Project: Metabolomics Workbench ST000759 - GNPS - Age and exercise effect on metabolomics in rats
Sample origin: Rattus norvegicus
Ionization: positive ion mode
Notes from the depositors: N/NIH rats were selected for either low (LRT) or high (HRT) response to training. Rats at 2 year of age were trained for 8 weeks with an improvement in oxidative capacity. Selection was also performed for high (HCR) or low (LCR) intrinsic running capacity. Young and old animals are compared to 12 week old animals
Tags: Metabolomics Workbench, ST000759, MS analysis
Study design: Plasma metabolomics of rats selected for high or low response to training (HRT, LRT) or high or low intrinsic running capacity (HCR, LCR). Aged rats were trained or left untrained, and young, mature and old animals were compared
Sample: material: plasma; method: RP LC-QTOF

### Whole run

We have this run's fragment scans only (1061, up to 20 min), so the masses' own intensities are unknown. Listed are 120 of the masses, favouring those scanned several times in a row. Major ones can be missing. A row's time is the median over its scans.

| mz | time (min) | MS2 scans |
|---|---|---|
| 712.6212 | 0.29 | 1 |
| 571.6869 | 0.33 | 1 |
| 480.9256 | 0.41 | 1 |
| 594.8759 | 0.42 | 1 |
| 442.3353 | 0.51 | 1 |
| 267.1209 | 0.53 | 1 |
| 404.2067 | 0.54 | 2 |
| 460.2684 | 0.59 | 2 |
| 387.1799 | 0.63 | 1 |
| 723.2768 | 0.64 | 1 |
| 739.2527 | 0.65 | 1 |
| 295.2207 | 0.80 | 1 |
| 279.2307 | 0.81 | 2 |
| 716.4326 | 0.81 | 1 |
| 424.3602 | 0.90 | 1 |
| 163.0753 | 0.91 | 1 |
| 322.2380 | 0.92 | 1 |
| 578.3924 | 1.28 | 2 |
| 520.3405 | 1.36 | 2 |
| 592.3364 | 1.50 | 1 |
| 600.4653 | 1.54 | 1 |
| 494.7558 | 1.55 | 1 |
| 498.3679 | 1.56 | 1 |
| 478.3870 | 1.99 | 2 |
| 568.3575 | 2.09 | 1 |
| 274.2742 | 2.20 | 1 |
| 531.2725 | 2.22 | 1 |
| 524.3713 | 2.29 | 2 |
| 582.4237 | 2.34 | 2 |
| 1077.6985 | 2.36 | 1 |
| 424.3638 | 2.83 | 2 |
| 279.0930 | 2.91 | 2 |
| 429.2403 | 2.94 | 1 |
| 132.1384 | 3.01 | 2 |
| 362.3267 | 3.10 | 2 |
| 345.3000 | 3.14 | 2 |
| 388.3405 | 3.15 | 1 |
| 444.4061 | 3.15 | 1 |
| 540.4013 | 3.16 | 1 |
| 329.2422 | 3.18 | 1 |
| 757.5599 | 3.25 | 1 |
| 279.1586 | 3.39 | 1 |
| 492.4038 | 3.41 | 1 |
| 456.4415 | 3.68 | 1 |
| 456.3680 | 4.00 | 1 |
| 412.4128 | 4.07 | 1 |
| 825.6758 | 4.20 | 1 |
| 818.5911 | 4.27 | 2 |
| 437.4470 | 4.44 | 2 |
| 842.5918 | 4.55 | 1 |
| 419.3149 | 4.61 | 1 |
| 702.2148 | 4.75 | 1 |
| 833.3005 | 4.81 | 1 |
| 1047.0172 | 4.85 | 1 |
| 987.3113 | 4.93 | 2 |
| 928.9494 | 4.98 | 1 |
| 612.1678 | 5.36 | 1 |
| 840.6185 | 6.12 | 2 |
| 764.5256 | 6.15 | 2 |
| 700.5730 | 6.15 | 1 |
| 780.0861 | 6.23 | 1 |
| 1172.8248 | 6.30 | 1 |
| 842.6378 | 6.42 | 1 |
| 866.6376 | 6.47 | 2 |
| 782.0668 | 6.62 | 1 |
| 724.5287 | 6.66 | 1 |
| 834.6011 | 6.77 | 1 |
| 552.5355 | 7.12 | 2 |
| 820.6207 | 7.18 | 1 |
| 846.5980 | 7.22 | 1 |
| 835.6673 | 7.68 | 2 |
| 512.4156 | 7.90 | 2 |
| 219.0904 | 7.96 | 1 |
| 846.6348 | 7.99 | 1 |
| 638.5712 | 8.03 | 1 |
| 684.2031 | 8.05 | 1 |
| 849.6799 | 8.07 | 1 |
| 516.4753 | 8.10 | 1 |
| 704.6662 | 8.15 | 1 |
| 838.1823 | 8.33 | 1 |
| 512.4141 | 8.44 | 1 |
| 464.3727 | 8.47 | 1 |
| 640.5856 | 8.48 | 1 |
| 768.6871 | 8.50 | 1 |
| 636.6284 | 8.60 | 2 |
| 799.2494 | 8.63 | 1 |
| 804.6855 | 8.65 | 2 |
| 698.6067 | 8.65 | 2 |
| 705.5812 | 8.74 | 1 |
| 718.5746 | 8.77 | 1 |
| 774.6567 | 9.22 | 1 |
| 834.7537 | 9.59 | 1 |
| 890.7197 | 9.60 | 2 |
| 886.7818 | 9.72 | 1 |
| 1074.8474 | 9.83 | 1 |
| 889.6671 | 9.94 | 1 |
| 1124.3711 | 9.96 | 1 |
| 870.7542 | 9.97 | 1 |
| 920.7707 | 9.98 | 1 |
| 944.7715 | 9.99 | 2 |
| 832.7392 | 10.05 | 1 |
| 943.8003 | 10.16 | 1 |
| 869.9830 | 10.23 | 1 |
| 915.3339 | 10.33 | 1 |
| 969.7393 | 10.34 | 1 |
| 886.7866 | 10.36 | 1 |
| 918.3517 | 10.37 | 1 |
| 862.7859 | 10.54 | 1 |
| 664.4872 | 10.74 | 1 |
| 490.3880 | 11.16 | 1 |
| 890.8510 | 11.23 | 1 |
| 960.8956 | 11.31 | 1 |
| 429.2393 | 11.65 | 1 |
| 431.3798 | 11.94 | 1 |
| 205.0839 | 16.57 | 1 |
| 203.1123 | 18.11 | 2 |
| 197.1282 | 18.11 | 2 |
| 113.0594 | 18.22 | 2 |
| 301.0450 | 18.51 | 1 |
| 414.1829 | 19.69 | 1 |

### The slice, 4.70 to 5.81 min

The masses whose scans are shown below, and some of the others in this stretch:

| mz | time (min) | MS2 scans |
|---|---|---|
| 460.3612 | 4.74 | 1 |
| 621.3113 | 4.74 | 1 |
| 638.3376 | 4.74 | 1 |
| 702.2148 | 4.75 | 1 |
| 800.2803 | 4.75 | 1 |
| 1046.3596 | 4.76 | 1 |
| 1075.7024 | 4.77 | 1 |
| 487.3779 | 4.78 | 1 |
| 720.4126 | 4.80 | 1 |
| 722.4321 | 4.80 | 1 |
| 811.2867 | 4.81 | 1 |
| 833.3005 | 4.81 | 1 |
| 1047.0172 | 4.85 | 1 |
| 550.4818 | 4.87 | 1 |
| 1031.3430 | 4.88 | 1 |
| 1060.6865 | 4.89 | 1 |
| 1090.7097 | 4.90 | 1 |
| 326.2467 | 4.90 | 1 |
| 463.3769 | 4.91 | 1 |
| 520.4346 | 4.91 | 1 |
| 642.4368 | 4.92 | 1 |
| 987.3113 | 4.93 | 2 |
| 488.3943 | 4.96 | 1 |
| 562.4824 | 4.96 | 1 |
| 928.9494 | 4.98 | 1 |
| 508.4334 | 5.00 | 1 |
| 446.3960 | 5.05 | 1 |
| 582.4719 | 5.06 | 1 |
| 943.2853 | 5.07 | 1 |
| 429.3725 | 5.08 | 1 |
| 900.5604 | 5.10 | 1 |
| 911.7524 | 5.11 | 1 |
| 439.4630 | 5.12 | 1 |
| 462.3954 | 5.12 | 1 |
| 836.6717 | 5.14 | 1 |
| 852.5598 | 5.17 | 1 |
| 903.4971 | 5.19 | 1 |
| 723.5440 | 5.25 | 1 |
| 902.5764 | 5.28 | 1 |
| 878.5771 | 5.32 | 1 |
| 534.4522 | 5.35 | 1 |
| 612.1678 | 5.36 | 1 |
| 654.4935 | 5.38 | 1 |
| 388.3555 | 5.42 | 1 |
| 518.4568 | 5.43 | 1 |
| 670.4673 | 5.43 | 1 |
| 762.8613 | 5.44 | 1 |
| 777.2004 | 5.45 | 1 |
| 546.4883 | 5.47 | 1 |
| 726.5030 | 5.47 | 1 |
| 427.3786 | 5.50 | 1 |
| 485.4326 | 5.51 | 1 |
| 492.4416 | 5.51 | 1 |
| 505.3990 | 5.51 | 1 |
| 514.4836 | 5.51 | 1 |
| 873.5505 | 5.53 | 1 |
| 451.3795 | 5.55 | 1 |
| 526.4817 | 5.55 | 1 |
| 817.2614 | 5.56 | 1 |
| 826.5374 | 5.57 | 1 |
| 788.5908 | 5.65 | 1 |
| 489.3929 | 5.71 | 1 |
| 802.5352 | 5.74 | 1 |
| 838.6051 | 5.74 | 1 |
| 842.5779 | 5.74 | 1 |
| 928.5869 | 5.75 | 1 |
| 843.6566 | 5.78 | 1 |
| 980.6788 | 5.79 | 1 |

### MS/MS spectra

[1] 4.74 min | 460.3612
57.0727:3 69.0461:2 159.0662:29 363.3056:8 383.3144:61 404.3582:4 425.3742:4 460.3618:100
Ion formula probably C25H50NO6+.
Peak formulas, by exact mass: 159.0662: C7H11O4+; 383.3144: C23H43O4+ loss of C2H7NO2; 460.3618: precursor

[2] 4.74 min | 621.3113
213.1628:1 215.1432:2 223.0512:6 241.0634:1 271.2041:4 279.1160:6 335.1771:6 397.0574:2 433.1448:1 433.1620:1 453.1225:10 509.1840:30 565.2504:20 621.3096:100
Likely formula C33H50O7P2 ([M+H]+, ion C33H51O7P2+).
Peak formulas, by exact mass: 215.1432: C15H19O+; 223.0512: C11H12O3P+; 335.1771: C19H28O3P+; 453.1225: C21H27O7P2+; 509.1840: C25H35O7P2+; 565.2504: C29H43O7P2+ loss of C4H8; 621.3096: precursor

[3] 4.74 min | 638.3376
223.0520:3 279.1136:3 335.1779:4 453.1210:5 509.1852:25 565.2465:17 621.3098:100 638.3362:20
Appears at about the same time as scan 2, and the two masses fit one molecule, C33H50O7P2, as [M+H]+ there and [M+NH4]+ here. That would make the ion C33H54NO7P2+.
Chance of each structure for C33H50O7P2 [M+NH4]+: CC(C)(C)c1ccc(OP2OCC3(CO2)COP(=O)(Oc2ccc(C(C)(C)C)cc2C(C)(C)C)OC3)c(C(C)(C)C)c1 0.39; none of these 0.61
Peak formulas, by exact mass: 453.1210: C21H27O7P2+; 509.1852: C25H35O7P2+; 565.2465: C29H43O7P2+ loss of C4H11N; 621.3098: C33H51O7P2+ loss of NH3; 638.3362: precursor

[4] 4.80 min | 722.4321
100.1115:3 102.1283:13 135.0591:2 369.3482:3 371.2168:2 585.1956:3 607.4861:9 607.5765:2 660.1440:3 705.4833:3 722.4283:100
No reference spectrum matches. Formula: undetermined. Fragments with one fitting formula: 102.1283 C6H16N+, 100.1115 C6H14N+.

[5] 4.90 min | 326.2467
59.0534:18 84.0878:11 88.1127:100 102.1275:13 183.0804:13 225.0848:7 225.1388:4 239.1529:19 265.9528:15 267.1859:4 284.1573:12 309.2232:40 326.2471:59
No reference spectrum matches. Ranked ion formulas (unconfirmed): C22H32NO+, score 0.82. If right, neutral C22H31NO, [M+H]+. Assuming C22H32NO+: fragment formulas: 309.2232 C22H29O+, 183.0804 C13H11O+, 102.1275 C6H16N+, 88.1127 C5H14N+.

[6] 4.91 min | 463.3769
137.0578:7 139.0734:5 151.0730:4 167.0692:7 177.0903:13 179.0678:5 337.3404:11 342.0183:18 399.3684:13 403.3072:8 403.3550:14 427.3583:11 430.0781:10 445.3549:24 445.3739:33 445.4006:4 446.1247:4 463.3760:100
Ion formula probably C29H51O4+. Another ion of the same compound would help confirm this.

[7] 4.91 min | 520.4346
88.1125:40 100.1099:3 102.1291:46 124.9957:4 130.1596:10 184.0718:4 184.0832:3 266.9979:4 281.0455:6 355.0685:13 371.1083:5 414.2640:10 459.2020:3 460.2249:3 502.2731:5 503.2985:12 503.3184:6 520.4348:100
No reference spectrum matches. Formula: undetermined. Fragments with one fitting formula: 130.1596 C8H20N+, 88.1125 C5H14N+.

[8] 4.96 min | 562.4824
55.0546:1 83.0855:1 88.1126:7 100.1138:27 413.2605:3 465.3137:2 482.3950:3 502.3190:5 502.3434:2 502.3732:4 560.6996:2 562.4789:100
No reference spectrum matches. Formula: undetermined. Fragments with one fitting formula: 88.1126 C5H14N+, 83.0855 C6H11+.

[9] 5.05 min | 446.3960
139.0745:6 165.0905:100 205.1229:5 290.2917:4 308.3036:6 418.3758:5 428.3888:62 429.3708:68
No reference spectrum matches. Ranked ion formulas (unconfirmed): C27H53NNaO2+, score 0.08. Mass differences fit NH3 to 429.3708.

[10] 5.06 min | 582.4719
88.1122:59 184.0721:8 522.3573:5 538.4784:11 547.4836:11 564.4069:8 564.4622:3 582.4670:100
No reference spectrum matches. Ranked ion formulas (unconfirmed): C34H64NO6+, score 0.83. If right, neutral C34H63NO6, [M+H]+. Assuming C34H64NO6+: fragment formulas: 564.4622 C34H62NO5+, 88.1122 C5H14N+.

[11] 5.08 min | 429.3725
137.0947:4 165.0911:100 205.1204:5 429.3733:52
Ion formula C29H49O2+; adduct and structure open. Likely class: Prenol lipids. A better scan would help confirm this.
Chance of each structure for C29H48O2 [M+H]+: Cc1c(C)c2c(c(C)c1O)CCC(C)(C=CCC(C)CCCC(C)CCCC(C)C)O2 0.21; none of these 0.79
Peak formulas, by exact mass: 165.0911: C10H13O2+; 429.3733: precursor

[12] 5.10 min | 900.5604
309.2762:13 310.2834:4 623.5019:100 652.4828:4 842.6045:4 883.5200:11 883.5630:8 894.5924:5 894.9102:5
Fragments are those of a phosphatidylinositol. Mass fits PI 38:6, C47H79O13P, as [M+NH4]+.

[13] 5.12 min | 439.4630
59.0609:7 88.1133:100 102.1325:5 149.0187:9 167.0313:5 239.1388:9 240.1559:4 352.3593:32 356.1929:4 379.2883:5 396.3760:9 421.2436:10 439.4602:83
Ion formula C28H59N2O+; adduct and structure open. A better scan would help confirm this.

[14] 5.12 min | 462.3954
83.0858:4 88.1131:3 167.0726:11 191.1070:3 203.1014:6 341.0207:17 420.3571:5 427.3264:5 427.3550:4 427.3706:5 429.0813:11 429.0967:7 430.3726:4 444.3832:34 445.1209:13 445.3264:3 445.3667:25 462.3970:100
Ion formula probably C29H52NO3+.

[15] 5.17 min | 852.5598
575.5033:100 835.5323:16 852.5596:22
Likely formula C43H79O13P ([M+NH4]+, ion C43H83NO13P+).
Peak formulas, by exact mass: 575.5033: C37H67O4+; 835.5323: C43H80O13P+ loss of NH3; 852.5596: precursor

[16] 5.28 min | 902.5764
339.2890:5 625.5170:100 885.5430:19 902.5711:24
Likely formula C47H81O13P ([M+NH4]+, ion C47H85NO13P+).
Peak formulas, by exact mass: 339.2890: C21H39O3+; 902.5711: precursor

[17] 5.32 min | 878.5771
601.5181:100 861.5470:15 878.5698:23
Likely formula C45H81O13P ([M+NH4]+, ion C45H85NO13P+).
Peak formulas, by exact mass: 601.5181: C39H69O4+; 861.5470: C45H82O13P+ loss of NH3; 878.5698: precursor

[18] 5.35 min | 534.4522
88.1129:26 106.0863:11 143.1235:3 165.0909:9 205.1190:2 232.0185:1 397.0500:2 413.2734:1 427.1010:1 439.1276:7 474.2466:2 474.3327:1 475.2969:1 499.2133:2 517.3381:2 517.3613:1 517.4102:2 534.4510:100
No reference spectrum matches. Ranked ion formulas (unconfirmed): C33H60NO4+, score 0.38. Fragments with one fitting formula: 106.0863 C4H12NO2+, 88.1129 C5H14N+.

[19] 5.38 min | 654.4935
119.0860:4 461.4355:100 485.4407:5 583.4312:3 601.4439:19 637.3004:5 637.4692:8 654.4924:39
Likely formula C37H64O8 ([M+NH4]+, ion C37H68NO8+).
Peak formulas, by exact mass: 119.0860: C9H11+; 461.4355: C31H57O2+; 601.4439: C37H61O6+ loss of 2 H2O + NH3; 637.4692: C37H65O8+ loss of NH3; 654.4924: precursor

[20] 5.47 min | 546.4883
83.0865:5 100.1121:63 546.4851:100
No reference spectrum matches. Ranked ion formulas (unconfirmed): C35H64NO3+, score 0.75. If right, neutral C35H63NO3, [M+H]+. Assuming C35H64NO3+: fragments: 100.1121 C6H14N+, 83.0865 C6H11+.

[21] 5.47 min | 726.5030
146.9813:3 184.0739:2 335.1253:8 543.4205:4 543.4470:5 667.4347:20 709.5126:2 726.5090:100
Likely formula C38H74NO8P ([M+Na]+, ion C38H74NNaO8P+). Likely class: Glycerophospholipids.
Peak formulas, by exact mass: 146.9813: C2H5NaO4P+; 667.4347: C35H65NaO8P+ loss of C3H9N; 726.5090: precursor

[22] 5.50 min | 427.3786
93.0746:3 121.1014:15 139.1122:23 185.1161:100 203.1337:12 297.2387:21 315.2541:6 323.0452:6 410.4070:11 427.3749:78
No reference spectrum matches. Formula: undetermined. Fragments with one fitting formula: 139.1122 C9H15O+, 121.1014 C9H13+.

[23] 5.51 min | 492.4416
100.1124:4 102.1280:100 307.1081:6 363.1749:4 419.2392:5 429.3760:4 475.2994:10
Ion formula probably C31H58NO3+.

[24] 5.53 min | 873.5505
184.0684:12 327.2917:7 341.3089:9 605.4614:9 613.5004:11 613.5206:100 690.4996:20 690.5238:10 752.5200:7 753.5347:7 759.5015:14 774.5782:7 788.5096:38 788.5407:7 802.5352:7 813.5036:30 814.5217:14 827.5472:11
Tentatively the lipid PI 37:4 (C46H81O13P, [M+H]+).
Peak formulas, by exact mass: 605.4614: C33H65O9+; 613.5004: C43H65O2+; 613.5206: C40H69O4+; 690.4996: C41H71O6P+•; 827.5472: C45H80O11P+ loss of CH2O2

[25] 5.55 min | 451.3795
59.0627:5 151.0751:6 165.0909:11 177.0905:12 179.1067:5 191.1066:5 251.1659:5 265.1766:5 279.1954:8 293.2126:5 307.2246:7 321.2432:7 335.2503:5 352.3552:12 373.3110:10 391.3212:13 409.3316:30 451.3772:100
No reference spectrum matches. Ranked ion formulas (unconfirmed): C28H51O4+, score 0.44. Mass differences fit C3H6 to 409.3316.

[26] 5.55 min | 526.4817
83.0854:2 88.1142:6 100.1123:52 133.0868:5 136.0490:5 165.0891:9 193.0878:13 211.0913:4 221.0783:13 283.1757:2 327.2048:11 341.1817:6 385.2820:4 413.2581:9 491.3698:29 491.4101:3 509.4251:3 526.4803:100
Ion formula probably C32H64NO4+. A better scan would help confirm this.

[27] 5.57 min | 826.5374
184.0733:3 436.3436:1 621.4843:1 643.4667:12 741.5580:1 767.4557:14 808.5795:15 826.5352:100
Ion formula C46H78NNaO8P+; adduct and structure open.

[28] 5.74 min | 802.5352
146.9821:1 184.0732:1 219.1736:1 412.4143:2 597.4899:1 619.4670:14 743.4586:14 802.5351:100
Likely the lipid PC 36:5 (C44H78NO8P, [M+Na]+).
Peak formulas, by exact mass: 219.1736: C15H23O+; 412.4143: C26H54NO2+; 597.4899: C39H65O4+; 743.4586: C41H69NaO8P+ loss of C3H9N; 802.5351: precursor

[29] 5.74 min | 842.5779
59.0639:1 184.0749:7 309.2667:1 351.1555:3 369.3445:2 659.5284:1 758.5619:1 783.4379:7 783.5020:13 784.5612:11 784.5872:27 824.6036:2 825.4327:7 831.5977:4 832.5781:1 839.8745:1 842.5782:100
Ion formula probably C50H76N5O6+. Another ion of the same compound would help confirm this.
Peak formulas, by exact mass: 351.1555: C17H23N2O6+; 758.5619: C46H72N5O4+ loss of C4H4O2; 783.5020: C47H67N4O6+ loss of C3H9N; 784.5612: C49H74N3O5+ loss of CH2N2O; 784.5872: C49H76N4O4+•; 842.5782: precursor

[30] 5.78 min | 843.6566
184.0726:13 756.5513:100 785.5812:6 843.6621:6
Likely formula C47H88NO8P ([M+NH4]+, ion C47H92N2O8P+).
Peak formulas, by exact mass: 184.0726: C5H15NO4P+; 756.5513: C42H79NO8P+ loss of C5H13N; 785.5812: C43H82N2O8P+ loss of C4H10; 843.6621: precursor

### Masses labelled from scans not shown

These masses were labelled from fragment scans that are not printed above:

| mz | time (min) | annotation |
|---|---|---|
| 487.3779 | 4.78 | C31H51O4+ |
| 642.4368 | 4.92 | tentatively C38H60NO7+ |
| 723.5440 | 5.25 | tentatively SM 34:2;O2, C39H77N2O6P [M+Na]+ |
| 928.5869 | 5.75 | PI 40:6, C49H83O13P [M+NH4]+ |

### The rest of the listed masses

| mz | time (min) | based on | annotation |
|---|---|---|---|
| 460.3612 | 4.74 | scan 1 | tentatively C25H50NO6+ |
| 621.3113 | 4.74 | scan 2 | probably C33H50O7P2 [M+H]+ |
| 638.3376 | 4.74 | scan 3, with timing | probably [M+NH4]+ of the molecule that gives 621.3113 (C33H50O7P2) |
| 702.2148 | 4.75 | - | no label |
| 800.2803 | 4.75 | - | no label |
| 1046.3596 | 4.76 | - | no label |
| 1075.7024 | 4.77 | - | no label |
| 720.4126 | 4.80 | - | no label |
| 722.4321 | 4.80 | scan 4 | no label |
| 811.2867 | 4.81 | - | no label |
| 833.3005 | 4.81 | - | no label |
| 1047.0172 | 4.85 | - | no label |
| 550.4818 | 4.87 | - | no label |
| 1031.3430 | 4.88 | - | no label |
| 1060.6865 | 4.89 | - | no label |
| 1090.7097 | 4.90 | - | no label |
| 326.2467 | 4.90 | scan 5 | no label |
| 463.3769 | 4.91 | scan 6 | tentatively C29H51O4+ |
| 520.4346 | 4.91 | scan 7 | no label |
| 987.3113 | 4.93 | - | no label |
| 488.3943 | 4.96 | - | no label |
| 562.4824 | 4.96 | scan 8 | no label |
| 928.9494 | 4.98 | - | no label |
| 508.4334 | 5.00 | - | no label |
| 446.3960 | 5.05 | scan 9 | no label |
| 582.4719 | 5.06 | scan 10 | no label |
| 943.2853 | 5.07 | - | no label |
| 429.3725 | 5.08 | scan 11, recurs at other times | probably C29H49O2+ (perhaps background, or a peak's tail) |
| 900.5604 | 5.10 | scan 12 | PI 38:6, C47H79O13P [M+NH4]+ |
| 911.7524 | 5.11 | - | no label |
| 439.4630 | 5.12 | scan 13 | probably C28H59N2O+ |
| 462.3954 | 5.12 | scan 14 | tentatively C29H52NO3+ |
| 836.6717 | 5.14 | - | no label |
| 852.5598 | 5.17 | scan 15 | probably C43H79O13P [M+NH4]+ |
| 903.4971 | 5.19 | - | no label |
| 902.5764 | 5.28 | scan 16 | probably C47H81O13P [M+NH4]+ |
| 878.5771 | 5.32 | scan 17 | probably C45H81O13P [M+NH4]+ |
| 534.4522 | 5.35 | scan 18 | no label |
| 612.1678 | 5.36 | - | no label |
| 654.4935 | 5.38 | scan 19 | probably C37H64O8 [M+NH4]+ |
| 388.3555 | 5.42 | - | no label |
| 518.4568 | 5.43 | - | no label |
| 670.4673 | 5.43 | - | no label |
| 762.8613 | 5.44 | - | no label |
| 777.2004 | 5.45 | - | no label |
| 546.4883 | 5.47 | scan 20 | no label |
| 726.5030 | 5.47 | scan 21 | probably C38H74NO8P [M+Na]+ |
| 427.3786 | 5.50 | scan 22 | no label |
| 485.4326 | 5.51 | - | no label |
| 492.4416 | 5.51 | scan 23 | tentatively C31H58NO3+ |
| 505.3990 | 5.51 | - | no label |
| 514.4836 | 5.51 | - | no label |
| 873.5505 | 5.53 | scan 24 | tentatively PI 37:4, C46H81O13P [M+H]+ |
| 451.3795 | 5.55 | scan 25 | no label |
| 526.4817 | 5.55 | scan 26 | tentatively C32H64NO4+ |
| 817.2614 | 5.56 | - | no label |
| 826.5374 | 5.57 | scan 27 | probably C46H78NNaO8P+ |
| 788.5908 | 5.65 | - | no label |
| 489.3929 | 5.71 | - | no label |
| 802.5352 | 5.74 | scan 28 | likely PC 36:5, C44H78NO8P [M+Na]+ |
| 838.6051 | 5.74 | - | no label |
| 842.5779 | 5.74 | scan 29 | tentatively C50H76N5O6+ |
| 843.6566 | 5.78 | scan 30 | probably C47H88NO8P [M+NH4]+ |
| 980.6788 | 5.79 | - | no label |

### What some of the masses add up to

- At 4.74 min, 2 masses probably come from one molecule, C33H50O7P2: 621.3113 [M+H]+ and 638.3376 [M+NH4]+.